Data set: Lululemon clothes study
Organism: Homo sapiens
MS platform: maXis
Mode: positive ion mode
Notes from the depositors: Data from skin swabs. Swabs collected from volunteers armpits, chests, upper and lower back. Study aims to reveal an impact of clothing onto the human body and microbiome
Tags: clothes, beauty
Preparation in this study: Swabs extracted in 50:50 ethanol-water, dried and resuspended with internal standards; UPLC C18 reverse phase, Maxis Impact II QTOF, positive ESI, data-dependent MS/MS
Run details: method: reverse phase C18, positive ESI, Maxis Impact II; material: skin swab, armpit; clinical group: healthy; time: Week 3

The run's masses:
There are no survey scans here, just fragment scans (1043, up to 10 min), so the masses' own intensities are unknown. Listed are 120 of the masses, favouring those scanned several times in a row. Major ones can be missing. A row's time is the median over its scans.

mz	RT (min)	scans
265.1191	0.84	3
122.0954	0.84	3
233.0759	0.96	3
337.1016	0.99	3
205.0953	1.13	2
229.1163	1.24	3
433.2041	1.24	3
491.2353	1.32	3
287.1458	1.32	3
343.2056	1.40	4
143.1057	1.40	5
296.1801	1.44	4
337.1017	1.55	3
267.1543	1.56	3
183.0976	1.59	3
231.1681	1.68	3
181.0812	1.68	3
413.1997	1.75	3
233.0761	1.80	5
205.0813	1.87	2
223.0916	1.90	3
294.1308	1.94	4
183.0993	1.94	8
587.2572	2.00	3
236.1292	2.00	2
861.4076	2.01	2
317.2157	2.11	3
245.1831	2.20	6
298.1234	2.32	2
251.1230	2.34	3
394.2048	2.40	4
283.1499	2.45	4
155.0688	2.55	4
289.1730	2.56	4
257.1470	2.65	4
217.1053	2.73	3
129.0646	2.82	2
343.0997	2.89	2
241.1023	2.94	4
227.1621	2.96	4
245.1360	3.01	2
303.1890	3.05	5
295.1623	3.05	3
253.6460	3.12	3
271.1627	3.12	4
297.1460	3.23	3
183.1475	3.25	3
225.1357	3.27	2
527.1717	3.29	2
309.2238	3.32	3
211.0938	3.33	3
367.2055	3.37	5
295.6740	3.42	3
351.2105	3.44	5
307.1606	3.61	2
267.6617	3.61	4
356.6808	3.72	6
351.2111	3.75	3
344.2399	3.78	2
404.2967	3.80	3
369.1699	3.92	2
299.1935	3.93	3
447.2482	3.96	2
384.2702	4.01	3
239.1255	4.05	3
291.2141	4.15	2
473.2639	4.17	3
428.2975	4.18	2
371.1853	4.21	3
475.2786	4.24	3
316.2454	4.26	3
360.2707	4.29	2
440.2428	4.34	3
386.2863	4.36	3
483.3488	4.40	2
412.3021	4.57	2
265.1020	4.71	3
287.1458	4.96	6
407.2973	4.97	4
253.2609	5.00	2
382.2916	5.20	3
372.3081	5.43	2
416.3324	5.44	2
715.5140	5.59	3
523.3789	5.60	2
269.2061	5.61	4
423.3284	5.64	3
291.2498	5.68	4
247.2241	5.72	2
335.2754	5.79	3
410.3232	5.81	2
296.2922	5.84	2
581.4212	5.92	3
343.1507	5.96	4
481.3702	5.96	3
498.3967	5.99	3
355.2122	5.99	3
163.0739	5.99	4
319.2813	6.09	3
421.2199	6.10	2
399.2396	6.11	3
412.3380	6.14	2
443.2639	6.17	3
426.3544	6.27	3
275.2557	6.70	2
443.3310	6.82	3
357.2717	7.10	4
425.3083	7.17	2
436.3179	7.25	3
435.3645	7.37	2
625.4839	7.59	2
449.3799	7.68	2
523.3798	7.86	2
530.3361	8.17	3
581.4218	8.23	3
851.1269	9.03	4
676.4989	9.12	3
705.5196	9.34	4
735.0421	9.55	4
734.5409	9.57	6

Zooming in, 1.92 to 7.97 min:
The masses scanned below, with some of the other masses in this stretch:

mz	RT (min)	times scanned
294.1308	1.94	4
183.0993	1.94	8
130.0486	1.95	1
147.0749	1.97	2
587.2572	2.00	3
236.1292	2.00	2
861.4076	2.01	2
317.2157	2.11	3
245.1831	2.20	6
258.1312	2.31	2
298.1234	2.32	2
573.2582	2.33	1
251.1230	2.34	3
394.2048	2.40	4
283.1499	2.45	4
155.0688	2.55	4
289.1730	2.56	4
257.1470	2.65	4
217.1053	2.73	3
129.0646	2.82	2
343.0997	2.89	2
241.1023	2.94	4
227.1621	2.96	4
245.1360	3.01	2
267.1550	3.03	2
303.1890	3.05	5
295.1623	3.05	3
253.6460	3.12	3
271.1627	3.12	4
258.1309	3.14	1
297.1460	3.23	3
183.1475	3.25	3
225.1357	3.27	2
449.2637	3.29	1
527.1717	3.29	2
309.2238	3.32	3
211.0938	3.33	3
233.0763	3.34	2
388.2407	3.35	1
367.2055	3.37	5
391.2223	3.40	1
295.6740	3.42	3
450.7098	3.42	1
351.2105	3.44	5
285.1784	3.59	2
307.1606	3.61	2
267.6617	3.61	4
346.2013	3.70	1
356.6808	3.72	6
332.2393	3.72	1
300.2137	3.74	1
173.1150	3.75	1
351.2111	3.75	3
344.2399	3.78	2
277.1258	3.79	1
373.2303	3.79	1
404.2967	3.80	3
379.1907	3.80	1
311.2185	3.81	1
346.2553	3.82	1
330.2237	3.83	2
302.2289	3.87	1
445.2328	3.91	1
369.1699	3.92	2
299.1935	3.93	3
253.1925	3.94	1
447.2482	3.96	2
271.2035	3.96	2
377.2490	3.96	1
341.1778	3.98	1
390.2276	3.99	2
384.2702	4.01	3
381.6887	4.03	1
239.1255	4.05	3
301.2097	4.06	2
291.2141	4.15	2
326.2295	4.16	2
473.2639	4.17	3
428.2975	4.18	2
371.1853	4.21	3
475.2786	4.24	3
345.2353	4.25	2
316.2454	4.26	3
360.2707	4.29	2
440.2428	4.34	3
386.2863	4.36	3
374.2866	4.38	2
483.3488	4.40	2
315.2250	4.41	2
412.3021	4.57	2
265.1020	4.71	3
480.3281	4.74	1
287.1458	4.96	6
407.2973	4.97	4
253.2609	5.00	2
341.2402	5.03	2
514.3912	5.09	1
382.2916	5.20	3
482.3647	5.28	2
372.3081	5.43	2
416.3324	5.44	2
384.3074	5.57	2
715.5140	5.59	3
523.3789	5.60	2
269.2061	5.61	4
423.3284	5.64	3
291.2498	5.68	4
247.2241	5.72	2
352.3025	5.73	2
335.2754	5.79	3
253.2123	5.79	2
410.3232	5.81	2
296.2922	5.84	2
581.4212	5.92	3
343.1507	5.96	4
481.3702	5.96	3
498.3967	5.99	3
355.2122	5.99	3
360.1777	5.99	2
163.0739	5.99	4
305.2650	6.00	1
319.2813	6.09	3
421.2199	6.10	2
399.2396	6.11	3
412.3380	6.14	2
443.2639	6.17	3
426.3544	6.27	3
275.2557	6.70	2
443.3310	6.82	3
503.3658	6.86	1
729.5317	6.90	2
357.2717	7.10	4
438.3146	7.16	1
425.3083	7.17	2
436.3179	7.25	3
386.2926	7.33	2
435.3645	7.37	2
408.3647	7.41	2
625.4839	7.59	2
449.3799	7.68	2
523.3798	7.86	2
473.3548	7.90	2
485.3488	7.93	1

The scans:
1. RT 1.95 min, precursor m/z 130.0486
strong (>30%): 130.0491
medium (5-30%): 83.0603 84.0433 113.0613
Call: Best ion formula, uncertain: C5H8NO3+.

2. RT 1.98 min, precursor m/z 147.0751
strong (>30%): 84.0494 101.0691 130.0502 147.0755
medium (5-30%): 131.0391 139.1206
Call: Likely formula C5H10N2O3 ([M+H]+, ion C5H11N2O3+).

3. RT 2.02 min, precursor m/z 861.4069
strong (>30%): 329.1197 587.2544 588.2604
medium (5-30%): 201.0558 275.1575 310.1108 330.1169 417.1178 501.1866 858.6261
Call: Not annotated.

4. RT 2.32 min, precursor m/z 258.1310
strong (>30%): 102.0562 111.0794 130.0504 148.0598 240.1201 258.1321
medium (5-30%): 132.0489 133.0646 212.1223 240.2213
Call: Best ion formula, uncertain: C12H20NO5+. (p = 0.61). Likely class: Carboxylic acids and derivatives.
Fragment ions: m/z 102.0562 C4H8NO2+; m/z 111.0794 C7H11O+; m/z 130.0504 C5H8NO3+; m/z 133.0646 C9H9O+; m/z 148.0598 C5H10NO4+; m/z 258.1321 precursor
Ranked candidates for C12H19NO5 [M+H]+: 10% 2-[[(E)-hept-4-enoyl]amino]pentanedioic acid, CCC=CCCC(=O)NC(CCC(=O)O)C(=O)O; 10% 2-[[(E)-hept-2-enoyl]amino]pentanedioic acid, CCCCC=CC(=O)NC(CCC(=O)O)C(=O)O; 9% 2-[[(E)-hept-5-enoyl]amino]pentanedioic acid, CC=CCCCC(=O)NC(CCC(=O)O)C(=O)O; 71% something else

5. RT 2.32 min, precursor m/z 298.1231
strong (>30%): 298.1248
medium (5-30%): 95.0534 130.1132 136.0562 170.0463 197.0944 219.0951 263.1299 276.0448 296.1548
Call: Best ion formula, uncertain: C12H21NNaO6+. This ion alone may not settle the call.

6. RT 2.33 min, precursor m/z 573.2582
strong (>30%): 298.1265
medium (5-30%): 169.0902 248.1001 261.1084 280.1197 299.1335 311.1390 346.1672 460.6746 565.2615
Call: Likely formula C12H21NO6 ([2M+Na]+, ion C24H42N2NaO12+). (p = 0.88). Likely class: Carboxylic acids and derivatives. This ion alone may not settle the call.
Fragment ions: m/z 280.1197 C14H18NO5+; m/z 346.1672 C12H28NO10+

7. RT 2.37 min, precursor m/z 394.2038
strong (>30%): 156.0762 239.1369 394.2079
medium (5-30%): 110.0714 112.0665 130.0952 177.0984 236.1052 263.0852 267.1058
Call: No annotation.

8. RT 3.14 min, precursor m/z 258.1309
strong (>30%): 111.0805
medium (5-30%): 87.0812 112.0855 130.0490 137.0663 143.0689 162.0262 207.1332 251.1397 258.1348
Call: Likely formula C12H19NO5 ([M+H]+, ion C12H20NO5+). This scan alone may not settle the call. (p = 0.73).
Fragment ions: m/z 87.0812 C5H11O+; m/z 111.0805 C7H11O+; m/z 130.0490 C5H8NO3+; m/z 143.0689 C7H11O3+; m/z 258.1348 precursor

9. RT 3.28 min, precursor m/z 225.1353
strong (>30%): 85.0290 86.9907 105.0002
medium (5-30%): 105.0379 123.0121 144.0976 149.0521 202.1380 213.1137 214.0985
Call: Unknown.

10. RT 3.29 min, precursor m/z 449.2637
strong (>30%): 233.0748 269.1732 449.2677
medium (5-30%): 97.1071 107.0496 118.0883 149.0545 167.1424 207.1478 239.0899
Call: Tentative formulas, best first: C24H37N2O6+, score 0.22.

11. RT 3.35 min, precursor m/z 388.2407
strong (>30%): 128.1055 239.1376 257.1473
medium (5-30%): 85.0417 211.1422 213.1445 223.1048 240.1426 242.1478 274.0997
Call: Likely formula C18H33N3O6 ([M+H]+, ion C18H34N3O6+). This scan alone may not settle the call. (p = 0.89).
Fragment ions: m/z 128.1055 C7H14NO+; m/z 211.1422 C11H19N2O2+; m/z 239.1376 C12H19N2O3+; m/z 242.1478 C11H20N3O3+; m/z 257.1473 C12H21N2O4+

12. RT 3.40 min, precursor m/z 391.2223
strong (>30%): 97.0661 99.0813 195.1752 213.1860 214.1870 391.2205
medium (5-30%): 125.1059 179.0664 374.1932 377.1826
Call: Mass differences fit NH3 to 374.1932.

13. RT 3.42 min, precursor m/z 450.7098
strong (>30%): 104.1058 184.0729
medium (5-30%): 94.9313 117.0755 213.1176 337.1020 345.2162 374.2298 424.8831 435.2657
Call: Small ions: 104.1058 C5H14NO+.

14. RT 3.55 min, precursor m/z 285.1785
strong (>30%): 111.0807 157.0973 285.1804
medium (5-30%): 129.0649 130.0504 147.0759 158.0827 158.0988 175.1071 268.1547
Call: Likely formula C14H24N2O4 ([M+H]+, ion C14H25N2O4+). (p = 0.94). Likely class: Carboxylic acids and derivatives.
Fragment ions: m/z 111.0807 C7H11O+; m/z 129.0649 C5H9N2O2+; m/z 130.0504 C5H8NO3+; m/z 147.0759 C5H11N2O3+; m/z 157.0973 C7H13N2O2+; m/z 158.0827 C7H12NO3+; m/z 175.1071 C7H15N2O3+; m/z 268.1547 C14H22NO4+; m/z 285.1804 precursor

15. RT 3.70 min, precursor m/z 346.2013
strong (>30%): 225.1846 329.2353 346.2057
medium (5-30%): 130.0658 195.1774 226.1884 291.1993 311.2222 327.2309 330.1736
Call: Best ion formula, uncertain: C20H28NO4+. This spectrum alone may not be enough to confirm it. Much of the strong signal is not assigned to this ion.

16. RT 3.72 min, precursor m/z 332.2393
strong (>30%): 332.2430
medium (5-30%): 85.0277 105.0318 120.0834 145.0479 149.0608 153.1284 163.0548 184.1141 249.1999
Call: Best ion formula, uncertain: C17H34NO5+. This scan alone may not settle the call.

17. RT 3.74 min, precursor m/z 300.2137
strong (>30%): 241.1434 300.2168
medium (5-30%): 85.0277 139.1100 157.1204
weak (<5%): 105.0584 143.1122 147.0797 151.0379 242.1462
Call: Best ion formula, uncertain: C16H30NO4+. This scan alone may not settle the call. (p = 0.81).
Fragment ions: m/z 85.0277 C4H5O2+; m/z 139.1100 C9H15O+; m/z 147.0797 C10H11O+; m/z 151.0379 C8H7O3+; m/z 241.1434 C13H21O4+; m/z 300.2168 precursor

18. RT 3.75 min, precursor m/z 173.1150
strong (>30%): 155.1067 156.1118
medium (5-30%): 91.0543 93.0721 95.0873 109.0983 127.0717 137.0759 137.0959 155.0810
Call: Likely formula C9H16O3 ([M+H]+, ion C9H17O3+). This scan alone may not settle the call. (p = 0.81).
Fragment ions: m/z 91.0543 C7H7+; m/z 95.0873 C7H11+; m/z 137.0959 C9H13O+; m/z 155.1067 C9H15O2+
Ranked candidates for C9H16O3 [M+H]+: 16% 4-oxononanoic acid, CCCCCC(=O)CCC(=O)O; 5% 6-(2-hydroxybutyl)oxan-2-one, CCC(O)CC1CCCC(=O)O1; 79% something else

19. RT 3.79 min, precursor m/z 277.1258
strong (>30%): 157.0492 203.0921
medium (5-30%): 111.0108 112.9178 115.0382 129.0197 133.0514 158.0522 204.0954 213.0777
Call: [M+H]+ of C12H20O7, probably Triethyl citrate, CCOC(=O)CC(O)(CC(=O)OCC)C(=O)OCC. (p = 0.73).
Fragment ions: m/z 115.0382 C5H7O3+; m/z 129.0197 C5H5O4+; m/z 133.0514 C5H9O4+; m/z 157.0492 C7H9O4+; m/z 203.0921 C9H15O5+; m/z 213.0777 C10H13O5+
Ranked candidates for C12H20O7 [M+H]+: 73% Triethyl citrate, CCOC(=O)CC(O)(CC(=O)OCC)C(=O)OCC; 5% diethyl 3-hydroxy-3-(2-methoxyacetyl)pentanedioate, CCOC(=O)CC(O)(CC(=O)OCC)C(=O)COC; 22% something else

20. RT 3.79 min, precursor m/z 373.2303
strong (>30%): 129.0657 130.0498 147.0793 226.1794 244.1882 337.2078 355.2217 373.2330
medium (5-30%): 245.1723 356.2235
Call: Best ion formula, uncertain: C18H33N2O6+. (p = 0.61). Likely class: Carboxylic acids and derivatives.
Fragment ions: m/z 129.0657 C5H9N2O2+; m/z 130.0498 C5H8NO3+; m/z 147.0793 C10H11O+; m/z 226.1794 C13H24NO2+; m/z 244.1882 C13H26NO3+; m/z 245.1723 C13H25O4+; m/z 355.2217 C18H31N2O5+; m/z 373.2330 precursor

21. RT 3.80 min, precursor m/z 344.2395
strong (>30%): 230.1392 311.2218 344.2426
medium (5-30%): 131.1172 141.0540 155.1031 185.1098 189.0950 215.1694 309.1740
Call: Best ion formula, uncertain: C18H34NO5+. This scan alone may not settle the call.

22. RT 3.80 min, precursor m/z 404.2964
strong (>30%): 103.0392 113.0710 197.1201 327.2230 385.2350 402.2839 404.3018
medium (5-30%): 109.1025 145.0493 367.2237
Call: Small ions: 109.1025 C8H13+.

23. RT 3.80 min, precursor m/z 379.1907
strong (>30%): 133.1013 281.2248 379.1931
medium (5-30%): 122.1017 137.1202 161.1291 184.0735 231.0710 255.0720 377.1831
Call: Not annotated.

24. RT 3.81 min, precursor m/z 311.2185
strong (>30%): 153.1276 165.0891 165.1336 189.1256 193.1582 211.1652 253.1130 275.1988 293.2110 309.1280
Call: Best ion formula, uncertain: C18H31O4+. This scan alone may not settle the call.

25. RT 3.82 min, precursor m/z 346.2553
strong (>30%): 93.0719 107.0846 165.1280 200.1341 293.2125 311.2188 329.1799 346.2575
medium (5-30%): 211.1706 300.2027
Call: The ion is C18H36NO5+. This scan alone may not settle the call.

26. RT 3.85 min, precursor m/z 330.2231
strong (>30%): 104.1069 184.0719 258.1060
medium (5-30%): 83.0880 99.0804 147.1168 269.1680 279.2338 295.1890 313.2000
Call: Mass differences fit H2O + NH3 to 295.1890. Small ions: 104.1069 C5H14NO+.

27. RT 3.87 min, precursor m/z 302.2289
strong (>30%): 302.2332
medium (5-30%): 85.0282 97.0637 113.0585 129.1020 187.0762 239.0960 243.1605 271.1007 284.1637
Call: Unassigned.

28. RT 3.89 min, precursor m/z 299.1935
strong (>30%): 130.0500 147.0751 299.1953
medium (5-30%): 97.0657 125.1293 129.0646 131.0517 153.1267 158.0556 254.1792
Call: Best ion formula, uncertain: C15H27N2O4+. (p = 0.57). Likely class: Carboxylic acids and derivatives.
Fragment ions: m/z 97.0657 C6H9O+; m/z 129.0646 C5H9N2O2+; m/z 130.0500 C5H8NO3+; m/z 147.0751 C5H11N2O3+; m/z 153.1267 C10H17O+; m/z 299.1953 precursor

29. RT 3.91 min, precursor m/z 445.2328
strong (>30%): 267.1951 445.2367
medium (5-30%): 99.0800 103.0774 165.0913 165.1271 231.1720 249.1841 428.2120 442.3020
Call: Likely formula C21H36N2O6S ([M+H]+, ion C21H37N2O6S+). This scan alone may not settle the call. (p = 0.71).
Fragment ions: m/z 99.0800 C6H11O+; m/z 165.0913 C10H13O2+; m/z 165.1271 C11H17O+; m/z 249.1841 C16H25O2+; m/z 267.1951 C16H27O3+; m/z 428.2120 C21H34NO6S+; m/z 445.2367 precursor

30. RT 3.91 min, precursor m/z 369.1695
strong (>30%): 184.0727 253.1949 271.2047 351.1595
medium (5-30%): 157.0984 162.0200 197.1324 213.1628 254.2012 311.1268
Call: Mass differences fit H2O to 351.1595.

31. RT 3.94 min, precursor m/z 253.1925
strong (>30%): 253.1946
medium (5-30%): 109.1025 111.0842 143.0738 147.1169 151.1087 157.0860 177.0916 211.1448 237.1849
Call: Best ion formula, uncertain: C19H25+. This ion alone may not settle the call. Much of the strong signal is not assigned to this ion.

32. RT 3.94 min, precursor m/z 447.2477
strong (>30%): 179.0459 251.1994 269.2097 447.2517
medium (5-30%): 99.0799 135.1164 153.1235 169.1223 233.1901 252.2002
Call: Likely formula C21H38N2O6S ([M+H]+, ion C21H39N2O6S+). (p = 0.82). Likely class: Carboxylic acids and derivatives. This scan alone may not settle the call.
Fragment ions: m/z 99.0799 C6H11O+; m/z 135.1164 C10H15+; m/z 169.1223 C10H17O2+; m/z 179.0459 C8H7N2O3+; m/z 233.1901 C16H25O+; m/z 269.2097 C16H29O3+; m/z 447.2517 precursor

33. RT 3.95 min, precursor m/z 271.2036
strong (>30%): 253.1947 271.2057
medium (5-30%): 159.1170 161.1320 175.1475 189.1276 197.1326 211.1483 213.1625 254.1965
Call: The ion is C19H27O+. (p = 1.00). Likely class: Steroids and steroid derivatives.
Fragment ions: m/z 159.1170 C12H15+; m/z 161.1320 C12H17+; m/z 175.1475 C13H19+; m/z 189.1276 C13H17O+; m/z 197.1326 C15H17+; m/z 211.1483 C16H19+; m/z 213.1625 C16H21+; m/z 253.1947 C19H25+; m/z 271.2057 precursor

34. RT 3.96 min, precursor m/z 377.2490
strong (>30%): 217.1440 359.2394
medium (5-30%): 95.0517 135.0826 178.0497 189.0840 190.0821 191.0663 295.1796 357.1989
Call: Best ion formula, uncertain: C19H37O7+. This scan alone may not settle the call.

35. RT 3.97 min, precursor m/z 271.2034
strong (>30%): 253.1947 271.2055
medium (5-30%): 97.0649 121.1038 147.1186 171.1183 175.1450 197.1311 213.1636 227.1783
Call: Likely formula C19H26O ([M+H]+, ion C19H27O+). (p = 0.79).
Fragment ions: m/z 97.0649 C6H9O+; m/z 147.1186 C11H15+; m/z 171.1183 C13H15+; m/z 197.1311 C15H17+; m/z 213.1636 C16H21+; m/z 227.1783 C17H23+; m/z 253.1947 C19H25+; m/z 271.2055 precursor

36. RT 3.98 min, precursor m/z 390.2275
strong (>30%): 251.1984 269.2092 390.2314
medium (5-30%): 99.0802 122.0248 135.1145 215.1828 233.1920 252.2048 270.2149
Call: Likely formula C19H35NO5S ([M+H]+, ion C19H36NO5S+). This scan alone may not settle the call. (p = 0.84).
Fragment ions: m/z 99.0802 C6H11O+; m/z 122.0248 C6H4NO2+; m/z 215.1828 C13H27S+; m/z 251.1984 C16H27O2+; m/z 269.2092 C16H29O3+; m/z 390.2314 precursor

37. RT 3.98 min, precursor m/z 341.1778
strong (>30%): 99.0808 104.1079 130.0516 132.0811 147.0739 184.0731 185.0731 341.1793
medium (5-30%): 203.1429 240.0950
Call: Small ions: 104.1079 C5H14NO+.

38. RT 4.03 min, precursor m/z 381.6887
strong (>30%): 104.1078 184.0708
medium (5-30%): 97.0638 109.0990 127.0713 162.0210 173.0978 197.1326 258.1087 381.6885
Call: Small ions: 104.1078 C5H14NO+.

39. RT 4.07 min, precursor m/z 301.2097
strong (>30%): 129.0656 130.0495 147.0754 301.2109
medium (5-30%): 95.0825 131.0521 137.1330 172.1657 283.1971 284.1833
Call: Likely formula C15H28N2O4 ([M+H]+, ion C15H29N2O4+). (p = 0.95). Likely class: Carboxylic acids and derivatives.
Fragment ions: m/z 129.0656 C5H9N2O2+; m/z 130.0495 C5H8NO3+; m/z 137.1330 C10H17+; m/z 147.0754 C5H11N2O3+; m/z 284.1833 C15H26NO4+; m/z 301.2109 precursor

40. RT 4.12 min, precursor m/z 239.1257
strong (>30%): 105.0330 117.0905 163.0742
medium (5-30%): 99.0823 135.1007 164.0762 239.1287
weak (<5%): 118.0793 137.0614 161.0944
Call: Likely formula C13H18O4 ([M+H]+, ion C13H19O4+). (p = 0.96). Likely class: Benzene and substituted derivatives.
Fragment ions: m/z 99.0823 C6H11O+; m/z 105.0330 C7H5O+; m/z 117.0905 C6H13O2+; m/z 135.1007 C6H15O3+; m/z 137.0614 C8H9O2+; m/z 161.0944 C11H13O+; m/z 163.0742 C10H11O2+; m/z 239.1287 precursor

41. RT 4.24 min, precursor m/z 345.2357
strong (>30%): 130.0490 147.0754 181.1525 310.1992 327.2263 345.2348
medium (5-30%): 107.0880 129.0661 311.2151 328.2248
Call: Likely formula C17H32N2O5 ([M+H]+, ion C17H33N2O5+). (p = 0.92). Likely class: Carboxylic acids and derivatives.
Fragment ions: m/z 129.0661 C5H9N2O2+; m/z 130.0490 C5H8NO3+; m/z 147.0754 C5H11N2O3+; m/z 310.1992 C17H28NO4+; m/z 327.2263 C17H31N2O4+; m/z 345.2348 precursor

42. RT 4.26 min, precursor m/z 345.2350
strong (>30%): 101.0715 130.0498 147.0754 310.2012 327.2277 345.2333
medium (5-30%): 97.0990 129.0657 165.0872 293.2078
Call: Mass differences fit H2O to 327.2277, H2O + NH3 to 310.2012. Small ions: 101.0715 C4H9N2O+.

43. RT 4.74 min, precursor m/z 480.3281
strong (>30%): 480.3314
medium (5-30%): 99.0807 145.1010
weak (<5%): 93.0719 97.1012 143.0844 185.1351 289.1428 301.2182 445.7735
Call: Small ions: 97.1012 C7H13+.

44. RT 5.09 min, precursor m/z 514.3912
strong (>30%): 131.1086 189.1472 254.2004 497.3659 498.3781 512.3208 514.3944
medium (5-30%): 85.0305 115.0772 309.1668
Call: Tentative formulas, best first: C29H56NO4S+, score 0.48. Mass differences fit NH3 to 497.3659. Small ions: 131.1086 C7H15O2+, 115.0772 C6H11O2+.

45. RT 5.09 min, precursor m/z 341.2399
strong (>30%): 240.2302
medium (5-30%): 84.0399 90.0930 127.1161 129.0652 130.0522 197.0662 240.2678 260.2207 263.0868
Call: Best ion formula, uncertain: C18H33N2O4+. This scan alone may not settle the call. (p = 0.77).
Fragment ions: m/z 90.0930 C4H12NO+; m/z 129.0652 C5H9N2O2+; m/z 240.2302 C15H30NO+; m/z 260.2207 C14H30NO3+

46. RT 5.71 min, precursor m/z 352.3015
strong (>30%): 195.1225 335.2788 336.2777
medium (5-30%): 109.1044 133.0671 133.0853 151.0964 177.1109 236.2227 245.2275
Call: Unknown.

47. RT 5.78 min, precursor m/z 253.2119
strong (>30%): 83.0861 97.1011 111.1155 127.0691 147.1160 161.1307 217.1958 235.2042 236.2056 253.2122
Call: Small ions: 111.1155 C8H15+.

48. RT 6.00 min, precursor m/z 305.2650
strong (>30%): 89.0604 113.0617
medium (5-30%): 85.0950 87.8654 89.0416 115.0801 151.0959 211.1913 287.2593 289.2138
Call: Small ions: 89.0604 C4H9O2+.

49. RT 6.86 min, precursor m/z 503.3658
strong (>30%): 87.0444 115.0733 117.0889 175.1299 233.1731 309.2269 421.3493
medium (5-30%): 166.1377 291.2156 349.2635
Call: Small ions: 87.0444 C4H7O2+.

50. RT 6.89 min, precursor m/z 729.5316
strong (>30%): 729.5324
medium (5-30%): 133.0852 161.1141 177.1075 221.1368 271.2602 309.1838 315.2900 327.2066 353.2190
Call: Best ion formula, uncertain: C37H77O13+. This ion alone may not settle the call.

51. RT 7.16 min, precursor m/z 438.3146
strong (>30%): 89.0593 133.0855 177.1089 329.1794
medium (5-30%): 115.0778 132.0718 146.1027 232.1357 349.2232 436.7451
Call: Small ions: 89.0593 C4H9O2+.

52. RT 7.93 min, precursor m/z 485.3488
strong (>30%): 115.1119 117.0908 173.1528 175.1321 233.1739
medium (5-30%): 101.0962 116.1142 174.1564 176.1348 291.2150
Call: Best ion formula, uncertain: C23H50NO9+. What was isolated is the M+1 isotope of that ion. (p = 0.59)

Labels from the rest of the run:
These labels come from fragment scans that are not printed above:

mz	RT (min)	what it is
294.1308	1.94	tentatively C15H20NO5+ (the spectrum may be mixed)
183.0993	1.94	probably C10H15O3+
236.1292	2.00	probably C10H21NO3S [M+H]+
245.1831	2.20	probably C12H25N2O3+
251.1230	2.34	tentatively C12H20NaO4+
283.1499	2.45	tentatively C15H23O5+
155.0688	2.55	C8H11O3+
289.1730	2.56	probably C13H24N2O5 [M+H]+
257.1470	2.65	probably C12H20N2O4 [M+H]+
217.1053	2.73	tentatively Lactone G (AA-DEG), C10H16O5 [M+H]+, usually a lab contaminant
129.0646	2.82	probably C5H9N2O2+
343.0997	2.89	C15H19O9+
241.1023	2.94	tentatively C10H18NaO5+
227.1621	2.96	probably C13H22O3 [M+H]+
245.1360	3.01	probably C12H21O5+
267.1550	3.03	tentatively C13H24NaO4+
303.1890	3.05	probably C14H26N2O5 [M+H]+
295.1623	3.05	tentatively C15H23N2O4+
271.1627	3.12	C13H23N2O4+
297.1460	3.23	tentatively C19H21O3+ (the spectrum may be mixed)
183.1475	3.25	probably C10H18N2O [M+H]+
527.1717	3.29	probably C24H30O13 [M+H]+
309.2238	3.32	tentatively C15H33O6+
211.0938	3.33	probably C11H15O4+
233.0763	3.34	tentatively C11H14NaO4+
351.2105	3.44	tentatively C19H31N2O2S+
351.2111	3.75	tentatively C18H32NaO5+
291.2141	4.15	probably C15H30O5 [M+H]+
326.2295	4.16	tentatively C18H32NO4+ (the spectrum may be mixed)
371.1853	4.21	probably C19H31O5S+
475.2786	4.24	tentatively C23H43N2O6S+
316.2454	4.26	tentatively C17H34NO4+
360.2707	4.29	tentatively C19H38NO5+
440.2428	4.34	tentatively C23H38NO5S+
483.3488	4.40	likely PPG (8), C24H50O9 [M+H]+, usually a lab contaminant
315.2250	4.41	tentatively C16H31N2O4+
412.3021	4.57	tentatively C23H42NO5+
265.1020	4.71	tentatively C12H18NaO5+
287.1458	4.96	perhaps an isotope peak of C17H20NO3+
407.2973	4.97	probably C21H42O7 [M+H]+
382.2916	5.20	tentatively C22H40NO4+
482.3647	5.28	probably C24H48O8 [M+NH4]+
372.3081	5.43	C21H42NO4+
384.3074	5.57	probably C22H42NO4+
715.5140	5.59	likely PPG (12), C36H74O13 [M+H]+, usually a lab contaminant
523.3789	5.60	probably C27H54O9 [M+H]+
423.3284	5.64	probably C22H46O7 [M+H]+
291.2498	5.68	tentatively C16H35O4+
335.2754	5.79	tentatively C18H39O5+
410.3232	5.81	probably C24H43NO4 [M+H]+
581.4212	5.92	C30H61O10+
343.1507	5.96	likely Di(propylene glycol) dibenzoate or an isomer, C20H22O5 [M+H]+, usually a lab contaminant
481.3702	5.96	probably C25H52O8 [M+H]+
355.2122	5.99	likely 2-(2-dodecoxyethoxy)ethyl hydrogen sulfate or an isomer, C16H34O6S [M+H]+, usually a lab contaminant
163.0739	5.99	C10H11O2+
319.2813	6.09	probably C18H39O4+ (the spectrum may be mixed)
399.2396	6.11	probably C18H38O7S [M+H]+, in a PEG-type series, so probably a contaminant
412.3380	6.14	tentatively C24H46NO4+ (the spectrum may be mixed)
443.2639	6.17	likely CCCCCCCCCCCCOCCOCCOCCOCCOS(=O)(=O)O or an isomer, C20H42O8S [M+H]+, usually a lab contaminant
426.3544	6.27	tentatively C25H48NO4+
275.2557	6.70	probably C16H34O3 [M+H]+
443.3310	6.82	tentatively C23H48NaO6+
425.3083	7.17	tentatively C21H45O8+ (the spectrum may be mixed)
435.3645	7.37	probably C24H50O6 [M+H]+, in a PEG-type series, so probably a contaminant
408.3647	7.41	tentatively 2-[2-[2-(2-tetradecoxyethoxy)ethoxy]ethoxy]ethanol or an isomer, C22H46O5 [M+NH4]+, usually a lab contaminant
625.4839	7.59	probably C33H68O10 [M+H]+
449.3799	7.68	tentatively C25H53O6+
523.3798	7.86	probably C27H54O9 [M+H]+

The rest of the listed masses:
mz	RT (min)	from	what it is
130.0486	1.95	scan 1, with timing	probably [M+H-NH3]+ of the molecule that gives 147.0749 (C5H10N2O3)
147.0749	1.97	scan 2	probably C5H10N2O3 [M+H]+
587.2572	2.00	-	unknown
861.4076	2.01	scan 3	unknown
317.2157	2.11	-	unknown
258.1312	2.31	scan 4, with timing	probably [M+H-H2O]+ of the molecule that gives 573.2582 (C12H21NO6)
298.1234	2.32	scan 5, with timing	probably [M+Na]+ of the molecule that gives 573.2582 (C12H21NO6)
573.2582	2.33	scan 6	probably C12H21NO6 [2M+Na]+
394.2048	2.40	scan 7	unknown
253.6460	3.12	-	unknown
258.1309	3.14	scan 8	probably C12H19NO5 [M+H]+
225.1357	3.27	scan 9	unknown
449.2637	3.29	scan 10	unknown
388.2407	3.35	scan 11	probably C18H33N3O6 [M+H]+
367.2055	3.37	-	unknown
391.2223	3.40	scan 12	unknown
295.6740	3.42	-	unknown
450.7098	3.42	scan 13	unknown
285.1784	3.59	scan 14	probably C14H24N2O4 [M+H]+
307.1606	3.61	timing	probably [M+Na]+ of the molecule that gives 285.1784 (C14H24N2O4)
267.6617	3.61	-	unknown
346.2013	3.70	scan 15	tentatively C20H28NO4+ (the spectrum may be mixed)
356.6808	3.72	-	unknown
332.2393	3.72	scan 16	tentatively C17H34NO5+
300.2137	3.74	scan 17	tentatively C16H30NO4+
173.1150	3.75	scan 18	probably C9H16O3 [M+H]+
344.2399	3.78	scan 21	tentatively C18H34NO5+
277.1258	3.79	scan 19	likely Triethyl citrate, C12H20O7 [M+H]+, usually a lab contaminant
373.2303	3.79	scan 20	tentatively C18H33N2O6+
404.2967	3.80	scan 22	unknown
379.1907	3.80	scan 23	unknown
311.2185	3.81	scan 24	tentatively C18H31O4+
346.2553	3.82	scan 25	probably C18H36NO5+
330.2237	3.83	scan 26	unknown
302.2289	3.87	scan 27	unknown
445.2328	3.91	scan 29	probably C21H36N2O6S [M+H]+
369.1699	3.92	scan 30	unknown
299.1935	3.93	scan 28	tentatively C15H27N2O4+
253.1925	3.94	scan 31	tentatively C19H25+ (the spectrum may be mixed)
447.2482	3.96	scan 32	probably C21H38N2O6S [M+H]+
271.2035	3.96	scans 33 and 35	probably C19H26O [M+H]+
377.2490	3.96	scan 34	tentatively C19H37O7+
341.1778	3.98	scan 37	unknown
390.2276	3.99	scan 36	probably C19H35NO5S [M+H]+
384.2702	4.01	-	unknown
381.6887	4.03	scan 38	unknown
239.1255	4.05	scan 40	probably C13H18O4 [M+H]+
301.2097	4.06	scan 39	probably C15H28N2O4 [M+H]+
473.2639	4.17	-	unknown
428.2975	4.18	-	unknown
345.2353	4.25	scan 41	probably C17H32N2O5 [M+H]+
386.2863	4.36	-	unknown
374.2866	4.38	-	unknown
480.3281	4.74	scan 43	unknown
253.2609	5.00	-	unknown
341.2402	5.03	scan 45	tentatively C18H33N2O4+
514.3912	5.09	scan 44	unknown
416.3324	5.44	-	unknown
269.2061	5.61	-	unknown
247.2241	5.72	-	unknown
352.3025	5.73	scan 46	unknown
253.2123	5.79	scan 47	unknown
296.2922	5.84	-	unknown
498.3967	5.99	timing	probably [M+NH4]+ of the molecule that gives 481.3702 (C25H52O8)
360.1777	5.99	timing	probably [M+NH4]+ of the molecule that gives 343.1507 (likely Di(propylene glycol) dibenzoate or an isomer), usually a lab contaminant
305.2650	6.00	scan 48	unknown
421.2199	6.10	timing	probably [M+Na]+ of the molecule that gives 399.2396 (C18H38O7S), in a PEG-type series, so probably a contaminant
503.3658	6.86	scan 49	unknown
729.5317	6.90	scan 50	tentatively C37H77O13+
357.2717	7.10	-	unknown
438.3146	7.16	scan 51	unknown
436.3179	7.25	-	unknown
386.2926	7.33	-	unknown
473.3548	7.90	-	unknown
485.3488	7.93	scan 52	perhaps an isotope peak of C23H50NO9+

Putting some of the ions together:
- At 1.97 min, 2 masses probably come from one molecule, C5H10N2O3: 147.0749 [M+H]+ and 130.0486 [M+H-NH3]+.
- At 2.33 min, 3 masses probably come from one molecule, C12H21NO6: 573.2582 [2M+Na]+, 298.1234 [M+Na]+ and 258.1312 [M+H-H2O]+.
- At 3.59 min, 2 masses probably come from one molecule, C14H24N2O4: 285.1784 [M+H]+ and 307.1606 [M+Na]+.
- At 5.96 min, 2 masses probably come from one molecule, likely Di(propylene glycol) dibenzoate or an isomer (C20H22O5), usually a lab contaminant: 343.1507 [M+H]+ and 360.1777 [M+NH4]+.
- At 5.96 min, 2 masses probably come from one molecule, C25H52O8: 481.3702 [M+H]+ and 498.3967 [M+NH4]+.
- At 6.11 min, 2 masses probably come from one molecule, C18H38O7S, in a PEG-type series, so probably a contaminant: 399.2396 [M+H]+ and 421.2199 [M+Na]+.